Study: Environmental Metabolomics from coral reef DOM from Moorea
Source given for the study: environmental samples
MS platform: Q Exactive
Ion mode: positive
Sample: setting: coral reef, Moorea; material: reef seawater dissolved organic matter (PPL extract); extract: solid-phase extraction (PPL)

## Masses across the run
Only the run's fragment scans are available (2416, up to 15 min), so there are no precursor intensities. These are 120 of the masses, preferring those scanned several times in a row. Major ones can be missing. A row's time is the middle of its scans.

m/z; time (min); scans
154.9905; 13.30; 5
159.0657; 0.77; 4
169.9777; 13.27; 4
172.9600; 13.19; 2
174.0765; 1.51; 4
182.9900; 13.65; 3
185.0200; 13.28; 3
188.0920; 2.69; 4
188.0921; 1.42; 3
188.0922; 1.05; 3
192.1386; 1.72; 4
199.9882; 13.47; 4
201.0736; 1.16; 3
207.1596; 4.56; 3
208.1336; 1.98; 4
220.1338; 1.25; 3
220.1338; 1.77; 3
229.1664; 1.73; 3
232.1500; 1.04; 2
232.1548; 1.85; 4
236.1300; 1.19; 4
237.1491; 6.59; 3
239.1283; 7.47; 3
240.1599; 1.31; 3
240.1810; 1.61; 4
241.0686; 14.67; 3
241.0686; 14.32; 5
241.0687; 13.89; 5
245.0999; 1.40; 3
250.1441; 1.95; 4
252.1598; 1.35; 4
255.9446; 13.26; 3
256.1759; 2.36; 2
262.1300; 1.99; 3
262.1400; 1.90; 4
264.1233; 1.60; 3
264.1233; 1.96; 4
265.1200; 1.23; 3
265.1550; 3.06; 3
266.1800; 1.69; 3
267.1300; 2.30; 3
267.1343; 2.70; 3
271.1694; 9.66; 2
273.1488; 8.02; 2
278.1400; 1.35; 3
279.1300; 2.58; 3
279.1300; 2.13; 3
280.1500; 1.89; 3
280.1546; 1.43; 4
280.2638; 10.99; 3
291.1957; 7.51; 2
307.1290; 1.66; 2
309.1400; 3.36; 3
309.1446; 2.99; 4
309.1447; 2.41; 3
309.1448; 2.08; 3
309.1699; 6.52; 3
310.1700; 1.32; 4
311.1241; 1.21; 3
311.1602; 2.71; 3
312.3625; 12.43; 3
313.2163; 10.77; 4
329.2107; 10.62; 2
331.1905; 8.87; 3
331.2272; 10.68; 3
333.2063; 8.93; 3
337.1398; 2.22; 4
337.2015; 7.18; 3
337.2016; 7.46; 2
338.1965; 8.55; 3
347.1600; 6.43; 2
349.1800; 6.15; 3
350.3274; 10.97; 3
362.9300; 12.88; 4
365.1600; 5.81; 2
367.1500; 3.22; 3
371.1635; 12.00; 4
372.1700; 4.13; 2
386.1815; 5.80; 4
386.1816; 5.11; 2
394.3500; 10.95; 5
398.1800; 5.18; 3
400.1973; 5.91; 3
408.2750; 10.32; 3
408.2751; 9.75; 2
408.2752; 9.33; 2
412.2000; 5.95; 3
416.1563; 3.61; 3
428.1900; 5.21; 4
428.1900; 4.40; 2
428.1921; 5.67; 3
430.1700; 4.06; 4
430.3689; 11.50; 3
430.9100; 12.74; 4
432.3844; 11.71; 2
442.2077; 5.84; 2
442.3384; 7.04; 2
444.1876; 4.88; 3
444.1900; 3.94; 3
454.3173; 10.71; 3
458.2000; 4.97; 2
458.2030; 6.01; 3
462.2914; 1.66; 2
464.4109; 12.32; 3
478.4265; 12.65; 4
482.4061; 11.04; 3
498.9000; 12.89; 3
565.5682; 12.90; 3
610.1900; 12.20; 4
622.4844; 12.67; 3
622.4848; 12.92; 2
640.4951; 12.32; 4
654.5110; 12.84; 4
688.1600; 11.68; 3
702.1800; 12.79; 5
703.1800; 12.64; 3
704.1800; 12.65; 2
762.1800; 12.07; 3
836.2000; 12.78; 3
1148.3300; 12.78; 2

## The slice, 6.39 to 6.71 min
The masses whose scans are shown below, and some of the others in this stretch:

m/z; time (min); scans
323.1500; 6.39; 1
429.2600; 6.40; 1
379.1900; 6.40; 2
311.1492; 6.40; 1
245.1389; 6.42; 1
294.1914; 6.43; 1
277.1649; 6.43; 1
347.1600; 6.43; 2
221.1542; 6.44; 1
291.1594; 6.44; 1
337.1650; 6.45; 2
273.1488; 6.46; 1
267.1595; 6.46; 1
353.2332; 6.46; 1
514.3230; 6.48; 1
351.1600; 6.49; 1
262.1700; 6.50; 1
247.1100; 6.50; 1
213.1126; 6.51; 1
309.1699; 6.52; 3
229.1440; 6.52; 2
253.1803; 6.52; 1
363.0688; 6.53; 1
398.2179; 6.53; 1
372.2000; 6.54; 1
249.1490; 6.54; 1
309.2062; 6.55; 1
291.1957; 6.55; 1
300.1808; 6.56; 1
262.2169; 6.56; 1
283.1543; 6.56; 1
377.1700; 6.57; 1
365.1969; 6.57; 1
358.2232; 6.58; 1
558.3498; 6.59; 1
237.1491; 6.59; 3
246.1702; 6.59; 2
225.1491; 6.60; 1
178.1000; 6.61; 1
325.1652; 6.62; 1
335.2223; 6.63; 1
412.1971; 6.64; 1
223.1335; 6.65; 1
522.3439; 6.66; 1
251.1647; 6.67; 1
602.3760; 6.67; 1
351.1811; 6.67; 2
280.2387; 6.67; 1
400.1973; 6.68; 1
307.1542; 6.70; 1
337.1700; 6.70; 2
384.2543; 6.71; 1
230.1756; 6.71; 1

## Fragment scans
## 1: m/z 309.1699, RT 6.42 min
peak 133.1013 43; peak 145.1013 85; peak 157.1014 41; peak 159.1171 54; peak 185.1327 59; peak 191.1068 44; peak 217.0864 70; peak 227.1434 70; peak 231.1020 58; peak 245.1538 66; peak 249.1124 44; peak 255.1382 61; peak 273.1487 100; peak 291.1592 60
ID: Composition C17H25O5+; not identified further.
Annotated peaks:
133.1013 C10H13+
145.1013 C11H13+
157.1014 C12H13+
159.1171 C12H15+
185.1327 C14H17+
191.1068 C12H15O2+
227.1434 C16H19O+
231.1020 C14H15O3+
245.1538 C16H21O2+
249.1124 C14H17O4+
255.1382 C17H19O2+
273.1487 C17H21O3+
291.1592 C17H23O4+

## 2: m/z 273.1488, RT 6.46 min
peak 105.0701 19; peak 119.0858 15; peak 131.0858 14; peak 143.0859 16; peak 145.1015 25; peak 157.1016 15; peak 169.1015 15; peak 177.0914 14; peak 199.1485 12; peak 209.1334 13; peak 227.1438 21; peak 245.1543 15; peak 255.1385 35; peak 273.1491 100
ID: Composition C17H21O3+; not identified further.
Annotated peaks:
105.0701 C8H9+
119.0858 C9H11+
131.0858 C10H11+
143.0859 C11H11+
145.1015 C11H13+
157.1016 C12H13+
169.1015 C13H13+
177.0914 C11H13O2+
199.1485 C15H19+
209.1334 C16H17+
227.1438 C16H19O+
245.1543 C16H21O2+
255.1385 C17H19O2+
273.1491 precursor

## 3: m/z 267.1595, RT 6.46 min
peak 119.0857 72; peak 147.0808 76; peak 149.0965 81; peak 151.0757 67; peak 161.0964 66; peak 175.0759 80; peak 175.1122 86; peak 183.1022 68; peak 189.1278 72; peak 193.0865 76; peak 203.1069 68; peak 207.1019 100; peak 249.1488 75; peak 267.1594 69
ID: Composition C15H23O4+; not identified further.
Annotated peaks:
119.0857 C9H11+
147.0808 C10H11O+
149.0965 C10H13O+
151.0757 C9H11O2+
161.0964 C11H13O+
175.1122 C12H15O+
183.1022 C10H15O3+
189.1278 C13H17O+
193.0865 C11H13O3+
203.1069 C13H15O2+
207.1019 C12H15O3+
249.1488 C15H21O3+
267.1594 precursor

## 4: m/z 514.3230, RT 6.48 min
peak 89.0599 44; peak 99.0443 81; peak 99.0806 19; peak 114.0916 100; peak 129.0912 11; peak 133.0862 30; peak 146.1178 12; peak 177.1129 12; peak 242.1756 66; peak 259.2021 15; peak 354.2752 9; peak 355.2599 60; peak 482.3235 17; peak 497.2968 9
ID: Composition C23H48NO11+; not identified further.
Annotated peaks:
89.0599 C4H9O2+
99.0443 C5H7O2+
99.0806 C6H11O+
129.0912 C7H13O2+
133.0862 C6H13O3+
177.1129 C8H17O4+
242.1756 C13H24NO3+
497.2968 C23H45O11+

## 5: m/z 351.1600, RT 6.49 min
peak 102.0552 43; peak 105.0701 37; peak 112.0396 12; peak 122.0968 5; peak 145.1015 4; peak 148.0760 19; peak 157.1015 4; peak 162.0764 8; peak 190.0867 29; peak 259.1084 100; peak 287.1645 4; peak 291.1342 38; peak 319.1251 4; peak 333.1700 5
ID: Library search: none. Formula: undetermined. Small ions: 122.0968 C8H12N+, 112.0396 C5H6NO2+, 105.0701 C8H9+, 102.0552 C4H8NO2+.

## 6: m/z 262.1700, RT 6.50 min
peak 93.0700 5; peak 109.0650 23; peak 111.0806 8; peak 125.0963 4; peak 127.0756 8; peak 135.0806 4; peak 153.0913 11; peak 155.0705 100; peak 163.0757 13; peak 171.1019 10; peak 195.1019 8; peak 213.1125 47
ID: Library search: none. Formula: undetermined. Small ions: 111.0806 C7H11O+.

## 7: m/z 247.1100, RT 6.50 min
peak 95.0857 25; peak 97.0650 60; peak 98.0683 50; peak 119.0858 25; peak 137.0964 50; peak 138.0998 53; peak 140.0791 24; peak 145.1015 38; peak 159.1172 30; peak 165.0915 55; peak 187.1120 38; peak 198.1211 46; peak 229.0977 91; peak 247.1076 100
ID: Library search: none. Formula: undetermined. Small ions: 159.1172 C12H15+, 145.1015 C11H13+, 137.0964 C9H13O+, 119.0858 C9H11+, 97.0650 C6H9O+, 95.0857 C7H11+.

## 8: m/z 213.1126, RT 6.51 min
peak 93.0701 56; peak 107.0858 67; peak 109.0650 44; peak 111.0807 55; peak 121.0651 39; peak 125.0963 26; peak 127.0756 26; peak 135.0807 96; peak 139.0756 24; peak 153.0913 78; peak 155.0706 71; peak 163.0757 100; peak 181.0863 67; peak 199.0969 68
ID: Composition C11H17O4+; not identified further.
Annotated peaks:
93.0701 C7H9+
107.0858 C8H11+
109.0650 C7H9O+
111.0807 C7H11O+
121.0651 C8H9O+
125.0963 C8H13O+
127.0756 C7H11O2+
135.0807 C9H11O+
139.0756 C8H11O2+
153.0913 C9H13O2+
155.0706 C8H11O3+
163.0757 C10H11O2+
181.0863 C10H13O3+
199.0969 C10H15O4+

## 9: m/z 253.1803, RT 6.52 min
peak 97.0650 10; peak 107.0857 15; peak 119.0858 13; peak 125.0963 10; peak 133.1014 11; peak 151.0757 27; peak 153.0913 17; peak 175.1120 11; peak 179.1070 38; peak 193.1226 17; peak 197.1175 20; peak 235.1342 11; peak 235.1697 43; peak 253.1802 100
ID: Ion C15H25O3+, likely [M+H]+ of C15H24O3; structure open.
Annotated peaks:
97.0650 C6H9O+
107.0857 C8H11+
119.0858 C9H11+
125.0963 C8H13O+
133.1014 C10H13+
151.0757 C9H11O2+
153.0913 C9H13O2+
175.1120 C12H15O+
179.1070 C11H15O2+
193.1226 C12H17O2+
197.1175 C11H17O3+
235.1697 C15H23O2+
253.1802 precursor

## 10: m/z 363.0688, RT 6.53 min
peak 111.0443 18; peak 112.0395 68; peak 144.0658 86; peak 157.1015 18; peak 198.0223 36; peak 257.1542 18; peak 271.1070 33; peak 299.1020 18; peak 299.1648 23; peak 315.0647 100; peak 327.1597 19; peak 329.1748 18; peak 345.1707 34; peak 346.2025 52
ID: Ion C13H19N2O6S2+, likely [M+H]+ of C13H18N2O6S2; structure open. A better scan would help confirm this.
Annotated peaks:
111.0443 C6H7O2+
112.0395 C5H6NO2+
144.0658 C6H10NO3+
157.1015 C12H13+
198.0223 C8H8NO3S+
315.0647 C12H15N2O6S+

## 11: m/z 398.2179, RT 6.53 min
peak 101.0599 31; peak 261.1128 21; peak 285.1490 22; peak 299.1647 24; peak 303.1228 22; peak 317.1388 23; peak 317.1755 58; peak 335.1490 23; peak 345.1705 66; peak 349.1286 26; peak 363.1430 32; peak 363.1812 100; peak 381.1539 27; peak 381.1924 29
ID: Ion C20H32NO7+, likely [M+NH4]+ of C20H28O7; structure open.
Annotated peaks:
101.0599 C5H9O2+
285.1490 C18H21O3+
299.1647 C19H23O3+
303.1228 C17H19O5+
317.1388 C18H21O5+
317.1755 C19H25O4+
335.1490 C18H23O6+
345.1705 C20H25O5+
363.1812 C20H27O6+
381.1924 C20H29O7+

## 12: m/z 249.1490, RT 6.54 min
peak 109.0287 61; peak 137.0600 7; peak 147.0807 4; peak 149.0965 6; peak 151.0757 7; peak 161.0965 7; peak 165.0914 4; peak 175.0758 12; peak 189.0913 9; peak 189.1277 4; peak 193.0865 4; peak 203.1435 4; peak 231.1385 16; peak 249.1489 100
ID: Composition C15H21O3+; not identified further.
Annotated peaks:
109.0287 C6H5O2+
137.0600 C8H9O2+
147.0807 C10H11O+
149.0965 C10H13O+
151.0757 C9H11O2+
161.0965 C11H13O+
165.0914 C10H13O2+
175.0758 C11H11O2+
189.0913 C12H13O2+
189.1277 C13H17O+
193.0865 C11H13O3+
203.1435 C14H19O+
231.1385 C15H19O2+
249.1489 precursor

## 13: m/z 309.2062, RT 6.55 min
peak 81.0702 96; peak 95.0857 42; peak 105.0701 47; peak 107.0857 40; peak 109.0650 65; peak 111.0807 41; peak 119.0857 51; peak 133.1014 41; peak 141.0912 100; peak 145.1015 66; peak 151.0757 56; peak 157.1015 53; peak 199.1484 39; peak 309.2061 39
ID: Composition C18H29O4+; not identified further.
Annotated peaks:
81.0702 C6H9+
95.0857 C7H11+
105.0701 C8H9+
107.0857 C8H11+
109.0650 C7H9O+
111.0807 C7H11O+
119.0857 C9H11+
133.1014 C10H13+
141.0912 C8H13O2+
145.1015 C11H13+
151.0757 C9H11O2+
157.1015 C12H13+
199.1484 C15H19+
309.2061 precursor

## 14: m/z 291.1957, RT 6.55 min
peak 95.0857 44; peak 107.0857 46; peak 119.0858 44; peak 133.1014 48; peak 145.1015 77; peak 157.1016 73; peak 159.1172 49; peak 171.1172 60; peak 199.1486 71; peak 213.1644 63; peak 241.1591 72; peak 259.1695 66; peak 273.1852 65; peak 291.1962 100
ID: Composition C18H27O3+; not identified further.
Annotated peaks:
95.0857 C7H11+
107.0857 C8H11+
119.0858 C9H11+
133.1014 C10H13+
145.1015 C11H13+
157.1016 C12H13+
159.1172 C12H15+
171.1172 C13H15+
199.1486 C15H19+
213.1644 C16H21+
241.1591 C17H21O+
259.1695 C17H23O2+
273.1852 C18H25O2+
291.1962 precursor

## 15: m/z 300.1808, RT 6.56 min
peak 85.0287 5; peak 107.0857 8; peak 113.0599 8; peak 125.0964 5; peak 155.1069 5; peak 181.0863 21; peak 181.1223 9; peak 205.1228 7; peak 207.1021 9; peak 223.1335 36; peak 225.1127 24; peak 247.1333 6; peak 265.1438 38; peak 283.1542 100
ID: Ion C15H26NO5+, likely [M+NH4]+ of C15H22O5; structure open.
Annotated peaks:
85.0287 C4H5O2+
107.0857 C8H11+
113.0599 C6H9O2+
125.0964 C8H13O+
155.1069 C9H15O2+
181.0863 C10H13O3+
181.1223 C11H17O2+
205.1228 C13H17O2+
207.1021 C12H15O3+
223.1335 C13H19O3+
225.1127 C12H17O4+
247.1333 C15H19O3+
265.1438 C15H21O4+
283.1542 C15H23O5+

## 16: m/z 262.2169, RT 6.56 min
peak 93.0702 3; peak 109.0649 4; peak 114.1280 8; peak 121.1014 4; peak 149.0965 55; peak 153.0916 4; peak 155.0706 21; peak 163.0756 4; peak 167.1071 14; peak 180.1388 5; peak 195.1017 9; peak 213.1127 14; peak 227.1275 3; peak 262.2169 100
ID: Best ion formula, uncertain: C17H28NO+. A better scan would help confirm this.
Annotated peaks:
93.0702 C7H9+
109.0649 C7H9O+
114.1280 C7H16N+
121.1014 C9H13+
149.0965 C10H13O+
180.1388 C11H18NO+
262.2169 precursor

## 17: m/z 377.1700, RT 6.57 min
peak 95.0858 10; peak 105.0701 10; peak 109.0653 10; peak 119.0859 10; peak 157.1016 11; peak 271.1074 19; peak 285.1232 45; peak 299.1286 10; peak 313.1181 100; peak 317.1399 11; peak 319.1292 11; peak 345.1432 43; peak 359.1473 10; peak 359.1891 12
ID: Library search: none. Formula: undetermined. Losses from the precursor: CH4O to 345.1432. Small ions: 157.1016 C12H13+, 119.0859 C9H11+, 109.0653 C7H9O+, 105.0701 C8H9+, 95.0858 C7H11+.

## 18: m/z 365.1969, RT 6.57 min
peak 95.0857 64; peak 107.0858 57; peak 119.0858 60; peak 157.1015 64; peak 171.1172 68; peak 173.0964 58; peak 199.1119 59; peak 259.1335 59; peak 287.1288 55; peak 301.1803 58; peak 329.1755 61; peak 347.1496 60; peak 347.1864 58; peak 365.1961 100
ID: Ion C20H29O6+, likely [M+H]+ of C20H28O6; structure open.
Annotated peaks:
95.0857 C7H11+
107.0858 C8H11+
119.0858 C9H11+
157.1015 C12H13+
171.1172 C13H15+
173.0964 C12H13O+
199.1119 C14H15O+
259.1335 C16H19O3+
287.1288 C17H19O4+
301.1803 C19H25O3+
329.1755 C20H25O4+
347.1864 C20H27O5+
365.1961 precursor

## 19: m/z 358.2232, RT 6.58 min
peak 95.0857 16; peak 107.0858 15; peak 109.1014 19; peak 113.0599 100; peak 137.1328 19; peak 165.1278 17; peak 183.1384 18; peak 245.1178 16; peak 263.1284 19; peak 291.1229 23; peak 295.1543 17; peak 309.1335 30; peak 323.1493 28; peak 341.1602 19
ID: Best ion formula, uncertain: C18H32NO6+. This ion alone may not settle the call.
Annotated peaks:
95.0857 C7H11+
107.0858 C8H11+
109.1014 C8H13+
113.0599 C6H9O2+
137.1328 C10H17+
165.1278 C11H17O+
183.1384 C11H19O2+
245.1178 C15H17O3+
263.1284 C15H19O4+
295.1543 C16H23O5+

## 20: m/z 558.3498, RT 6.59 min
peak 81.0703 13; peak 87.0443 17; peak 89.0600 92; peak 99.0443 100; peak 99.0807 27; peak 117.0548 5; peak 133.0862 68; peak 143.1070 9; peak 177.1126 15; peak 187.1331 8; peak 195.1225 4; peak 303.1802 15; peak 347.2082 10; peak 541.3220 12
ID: Ion C25H52NO12+, likely [M+NH4]+ of C25H48O12; structure open.
Annotated peaks:
81.0703 C6H9+
87.0443 C4H7O2+
89.0600 C4H9O2+
99.0443 C5H7O2+
99.0807 C6H11O+
117.0548 C5H9O3+
133.0862 C6H13O3+
143.1070 C8H15O2+
177.1126 C8H17O4+
187.1331 C10H19O3+
195.1225 C8H19O5+
303.1802 C15H27O6+
541.3220 C25H49O12+

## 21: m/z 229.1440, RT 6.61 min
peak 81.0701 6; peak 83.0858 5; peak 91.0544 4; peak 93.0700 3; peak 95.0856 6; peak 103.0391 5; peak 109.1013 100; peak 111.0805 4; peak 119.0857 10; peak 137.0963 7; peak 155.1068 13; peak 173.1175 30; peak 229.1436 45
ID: Composition C12H21O4+; not identified further.
Annotated peaks:
81.0701 C6H9+
83.0858 C6H11+
91.0544 C7H7+
95.0856 C7H11+
103.0391 C4H7O3+
109.1013 C8H13+
111.0805 C7H11O+
119.0857 C9H11+
137.0963 C9H13O+
155.1068 C9H15O2+
173.1175 C9H17O3+
229.1436 precursor

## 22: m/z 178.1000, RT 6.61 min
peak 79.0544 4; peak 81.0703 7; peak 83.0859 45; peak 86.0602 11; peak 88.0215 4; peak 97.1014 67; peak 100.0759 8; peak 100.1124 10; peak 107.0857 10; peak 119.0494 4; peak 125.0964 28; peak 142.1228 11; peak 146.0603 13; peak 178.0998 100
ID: [M+H]+ of C8H16ClNO; best candidate, uncertain: 8-chlorooctanamide, NC(=O)CCCCCCCCl. Likely class: Fatty Acyls.
Ranked candidates for C8H16ClNO [M+H]+:
8-chlorooctanamide, NC(=O)CCCCCCCCl (63%)
something else (37%)
Annotated peaks:
79.0544 C6H7+
81.0703 C6H9+
83.0859 C6H11+
86.0602 C4H8NO+
97.1014 C7H13+
100.0759 C5H10NO+
100.1124 C6H14N+
142.1228 C8H16NO+
178.0998 precursor

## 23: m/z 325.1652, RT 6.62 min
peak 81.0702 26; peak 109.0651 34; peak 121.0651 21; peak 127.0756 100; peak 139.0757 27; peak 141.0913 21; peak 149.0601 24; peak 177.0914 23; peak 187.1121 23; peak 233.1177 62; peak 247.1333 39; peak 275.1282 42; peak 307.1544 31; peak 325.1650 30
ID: Ion C17H25O6+, likely [M+H]+ of C17H24O6; structure open.
Annotated peaks:
81.0702 C6H9+
109.0651 C7H9O+
121.0651 C8H9O+
127.0756 C7H11O2+
139.0757 C8H11O2+
141.0913 C8H13O2+
149.0601 C9H9O2+
177.0914 C11H13O2+
187.1121 C13H15O+
233.1177 C14H17O3+
247.1333 C15H19O3+
275.1282 C16H19O4+
307.1544 C17H23O5+
325.1650 precursor

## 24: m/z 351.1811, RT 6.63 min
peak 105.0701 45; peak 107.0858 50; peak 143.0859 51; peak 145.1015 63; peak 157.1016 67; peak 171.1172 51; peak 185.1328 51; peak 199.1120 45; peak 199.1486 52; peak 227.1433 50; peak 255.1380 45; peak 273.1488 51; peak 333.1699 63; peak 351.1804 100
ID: Ion C19H27O6+, likely [M+H]+ of C19H26O6; structure open.
Annotated peaks:
105.0701 C8H9+
107.0858 C8H11+
143.0859 C11H11+
145.1015 C11H13+
157.1016 C12H13+
171.1172 C13H15+
185.1328 C14H17+
199.1120 C14H15O+
199.1486 C15H19+
227.1433 C16H19O+
255.1380 C17H19O2+
273.1488 C17H21O3+
333.1699 C19H25O5+
351.1804 precursor

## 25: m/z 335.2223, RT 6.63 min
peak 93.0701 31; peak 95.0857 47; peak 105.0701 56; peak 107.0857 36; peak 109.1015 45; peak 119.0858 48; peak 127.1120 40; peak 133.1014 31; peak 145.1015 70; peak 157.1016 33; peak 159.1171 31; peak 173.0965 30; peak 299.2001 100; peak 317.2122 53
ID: Composition C20H31O4+; not identified further.
Annotated peaks:
93.0701 C7H9+
95.0857 C7H11+
105.0701 C8H9+
107.0857 C8H11+
109.1015 C8H13+
119.0858 C9H11+
127.1120 C8H15O+
133.1014 C10H13+
145.1015 C11H13+
157.1016 C12H13+
159.1171 C12H15+
173.0965 C12H13O+
299.2001 C20H27O2+
317.2122 C20H29O3+

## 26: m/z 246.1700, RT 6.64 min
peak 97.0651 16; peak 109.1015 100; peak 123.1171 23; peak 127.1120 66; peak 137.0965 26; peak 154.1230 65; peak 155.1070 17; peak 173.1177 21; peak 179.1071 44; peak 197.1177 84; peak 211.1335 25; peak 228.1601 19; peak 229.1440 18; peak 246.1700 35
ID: Composition C12H24NO4+; not identified further. Likely class: Keto acids and derivatives.
Annotated peaks:
97.0651 C6H9O+
109.1015 C8H13+
123.1171 C9H15+
127.1120 C8H15O+
137.0965 C9H13O+
154.1230 C9H16NO+
155.1070 C9H15O2+
173.1177 C9H17O3+
179.1071 C11H15O2+
197.1177 C11H17O3+
211.1335 C12H19O3+
228.1601 C12H22NO3+
229.1440 C12H21O4+
246.1700 precursor

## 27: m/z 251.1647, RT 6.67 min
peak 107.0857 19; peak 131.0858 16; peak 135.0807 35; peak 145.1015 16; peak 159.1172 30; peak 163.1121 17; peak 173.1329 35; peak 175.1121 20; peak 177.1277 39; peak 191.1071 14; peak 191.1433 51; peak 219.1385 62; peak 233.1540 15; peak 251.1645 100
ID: Ion C15H23O3+, likely [M+H]+ of C15H22O3; structure open.
Annotated peaks:
107.0857 C8H11+
131.0858 C10H11+
135.0807 C9H11O+
145.1015 C11H13+
159.1172 C12H15+
163.1121 C11H15O+
173.1329 C13H17+
175.1121 C12H15O+
177.1277 C12H17O+
191.1071 C12H15O2+
191.1433 C13H19O+
219.1385 C14H19O2+
233.1540 C15H21O2+
251.1645 precursor

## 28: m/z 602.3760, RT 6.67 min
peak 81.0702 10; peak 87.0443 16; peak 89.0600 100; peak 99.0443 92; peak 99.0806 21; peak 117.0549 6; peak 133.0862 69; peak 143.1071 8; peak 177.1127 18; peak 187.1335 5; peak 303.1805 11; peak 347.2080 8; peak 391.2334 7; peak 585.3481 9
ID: Ion C27H56NO13+, likely [M+NH4]+ of C27H52O13; structure open.
Annotated peaks:
81.0702 C6H9+
87.0443 C4H7O2+
89.0600 C4H9O2+
99.0443 C5H7O2+
99.0806 C6H11O+
117.0549 C5H9O3+
133.0862 C6H13O3+
143.1071 C8H15O2+
177.1127 C8H17O4+
187.1335 C10H19O3+
303.1805 C15H27O6+
585.3481 C27H53O13+

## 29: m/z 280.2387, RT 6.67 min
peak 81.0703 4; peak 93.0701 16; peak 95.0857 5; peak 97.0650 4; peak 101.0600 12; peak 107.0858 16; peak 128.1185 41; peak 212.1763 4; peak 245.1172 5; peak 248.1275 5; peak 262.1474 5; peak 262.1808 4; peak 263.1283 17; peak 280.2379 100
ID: Best ion formula, uncertain: C16H30N3O+.
Annotated peaks:
81.0703 C6H9+
93.0701 C7H9+
95.0857 C7H11+
97.0650 C6H9O+
107.0858 C8H11+
128.1185 C6H14N3+
212.1763 C11H22N3O+
280.2379 precursor

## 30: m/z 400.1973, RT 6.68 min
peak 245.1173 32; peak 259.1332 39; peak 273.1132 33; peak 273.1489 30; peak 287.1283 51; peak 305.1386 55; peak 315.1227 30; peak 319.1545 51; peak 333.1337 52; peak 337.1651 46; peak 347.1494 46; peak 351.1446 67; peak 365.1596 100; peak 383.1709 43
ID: Ion C19H30NO8+, likely [M+NH4]+ of C19H26O8; structure open.
Annotated peaks:
259.1332 C16H19O3+
273.1132 C16H17O4+
273.1489 C17H21O3+
287.1283 C17H19O4+
305.1386 C17H21O5+
315.1227 C18H19O5+
319.1545 C18H23O5+
333.1337 C18H21O6+
337.1651 C18H25O6+
347.1494 C19H23O6+
351.1446 C18H23O7+
365.1596 C19H25O7+
383.1709 C19H27O8+

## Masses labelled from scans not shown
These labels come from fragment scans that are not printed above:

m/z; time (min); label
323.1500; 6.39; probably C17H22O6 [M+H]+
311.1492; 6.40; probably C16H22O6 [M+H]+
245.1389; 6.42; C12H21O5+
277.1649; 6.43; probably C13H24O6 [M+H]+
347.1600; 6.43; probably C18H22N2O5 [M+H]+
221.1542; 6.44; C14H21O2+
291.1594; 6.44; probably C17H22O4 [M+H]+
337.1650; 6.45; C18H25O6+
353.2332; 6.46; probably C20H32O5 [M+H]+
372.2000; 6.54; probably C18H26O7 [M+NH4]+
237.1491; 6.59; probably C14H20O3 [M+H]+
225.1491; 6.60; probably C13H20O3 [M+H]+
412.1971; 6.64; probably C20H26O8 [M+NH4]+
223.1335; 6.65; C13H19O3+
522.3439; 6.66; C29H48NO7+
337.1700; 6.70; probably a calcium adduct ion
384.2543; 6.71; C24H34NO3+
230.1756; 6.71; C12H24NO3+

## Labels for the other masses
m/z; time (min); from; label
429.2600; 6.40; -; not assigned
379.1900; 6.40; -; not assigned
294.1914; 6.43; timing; probably [M+NH4]+ of the molecule that gives 277.1649 (C13H24O6)
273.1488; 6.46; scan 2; C17H21O3+
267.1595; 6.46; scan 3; C15H23O4+
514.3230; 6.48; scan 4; C23H48NO11+, in a PEG-type series, so probably a contaminant
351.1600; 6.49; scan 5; not assigned
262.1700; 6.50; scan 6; not assigned
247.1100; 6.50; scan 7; not assigned
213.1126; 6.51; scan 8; C11H17O4+
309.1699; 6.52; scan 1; C17H25O5+
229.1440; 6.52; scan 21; C12H21O4+
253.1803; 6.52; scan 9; probably C15H24O3 [M+H]+
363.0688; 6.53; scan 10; probably C13H18N2O6S2 [M+H]+
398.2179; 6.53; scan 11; probably C20H28O7 [M+NH4]+
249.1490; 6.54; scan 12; C15H21O3+
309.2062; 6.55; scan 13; C18H29O4+
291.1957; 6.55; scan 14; C18H27O3+
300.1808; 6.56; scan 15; probably C15H22O5 [M+NH4]+
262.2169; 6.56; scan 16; tentatively C17H28NO+
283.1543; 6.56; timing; probably [M+H]+ of the molecule that gives 300.1808 (C15H22O5)
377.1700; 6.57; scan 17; not assigned
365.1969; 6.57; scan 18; probably C20H28O6 [M+H]+
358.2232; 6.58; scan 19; tentatively C18H32NO6+
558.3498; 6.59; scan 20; probably C25H48O12 [M+NH4]+, in a PEG-type series, so probably a contaminant
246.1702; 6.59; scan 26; C12H24NO4+
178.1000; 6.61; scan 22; tentatively 8-chlorooctanamide, C8H16ClNO [M+H]+
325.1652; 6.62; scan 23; probably C17H24O6 [M+H]+
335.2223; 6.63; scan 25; C20H31O4+
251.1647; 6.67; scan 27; probably C15H22O3 [M+H]+
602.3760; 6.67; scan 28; probably C27H52O13 [M+NH4]+, in a PEG-type series, so probably a contaminant
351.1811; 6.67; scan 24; probably C19H26O6 [M+H]+
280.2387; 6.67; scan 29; tentatively C16H30N3O+
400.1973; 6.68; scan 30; probably C19H26O8 [M+NH4]+
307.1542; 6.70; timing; probably [M+H-H2O]+ of the molecule that gives 325.1652 (C17H24O6)

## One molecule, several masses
- At 6.43 min, 2 masses probably come from one molecule, C13H24O6: 277.1649 [M+H]+ and 294.1914 [M+NH4]+.
- At 6.56 min, 2 masses probably come from one molecule, C15H22O5: 300.1808 [M+NH4]+ and 283.1543 [M+H]+.
- At 6.62 min, 2 masses probably come from one molecule, C17H24O6: 325.1652 [M+H]+ and 307.1542 [M+H-H2O]+.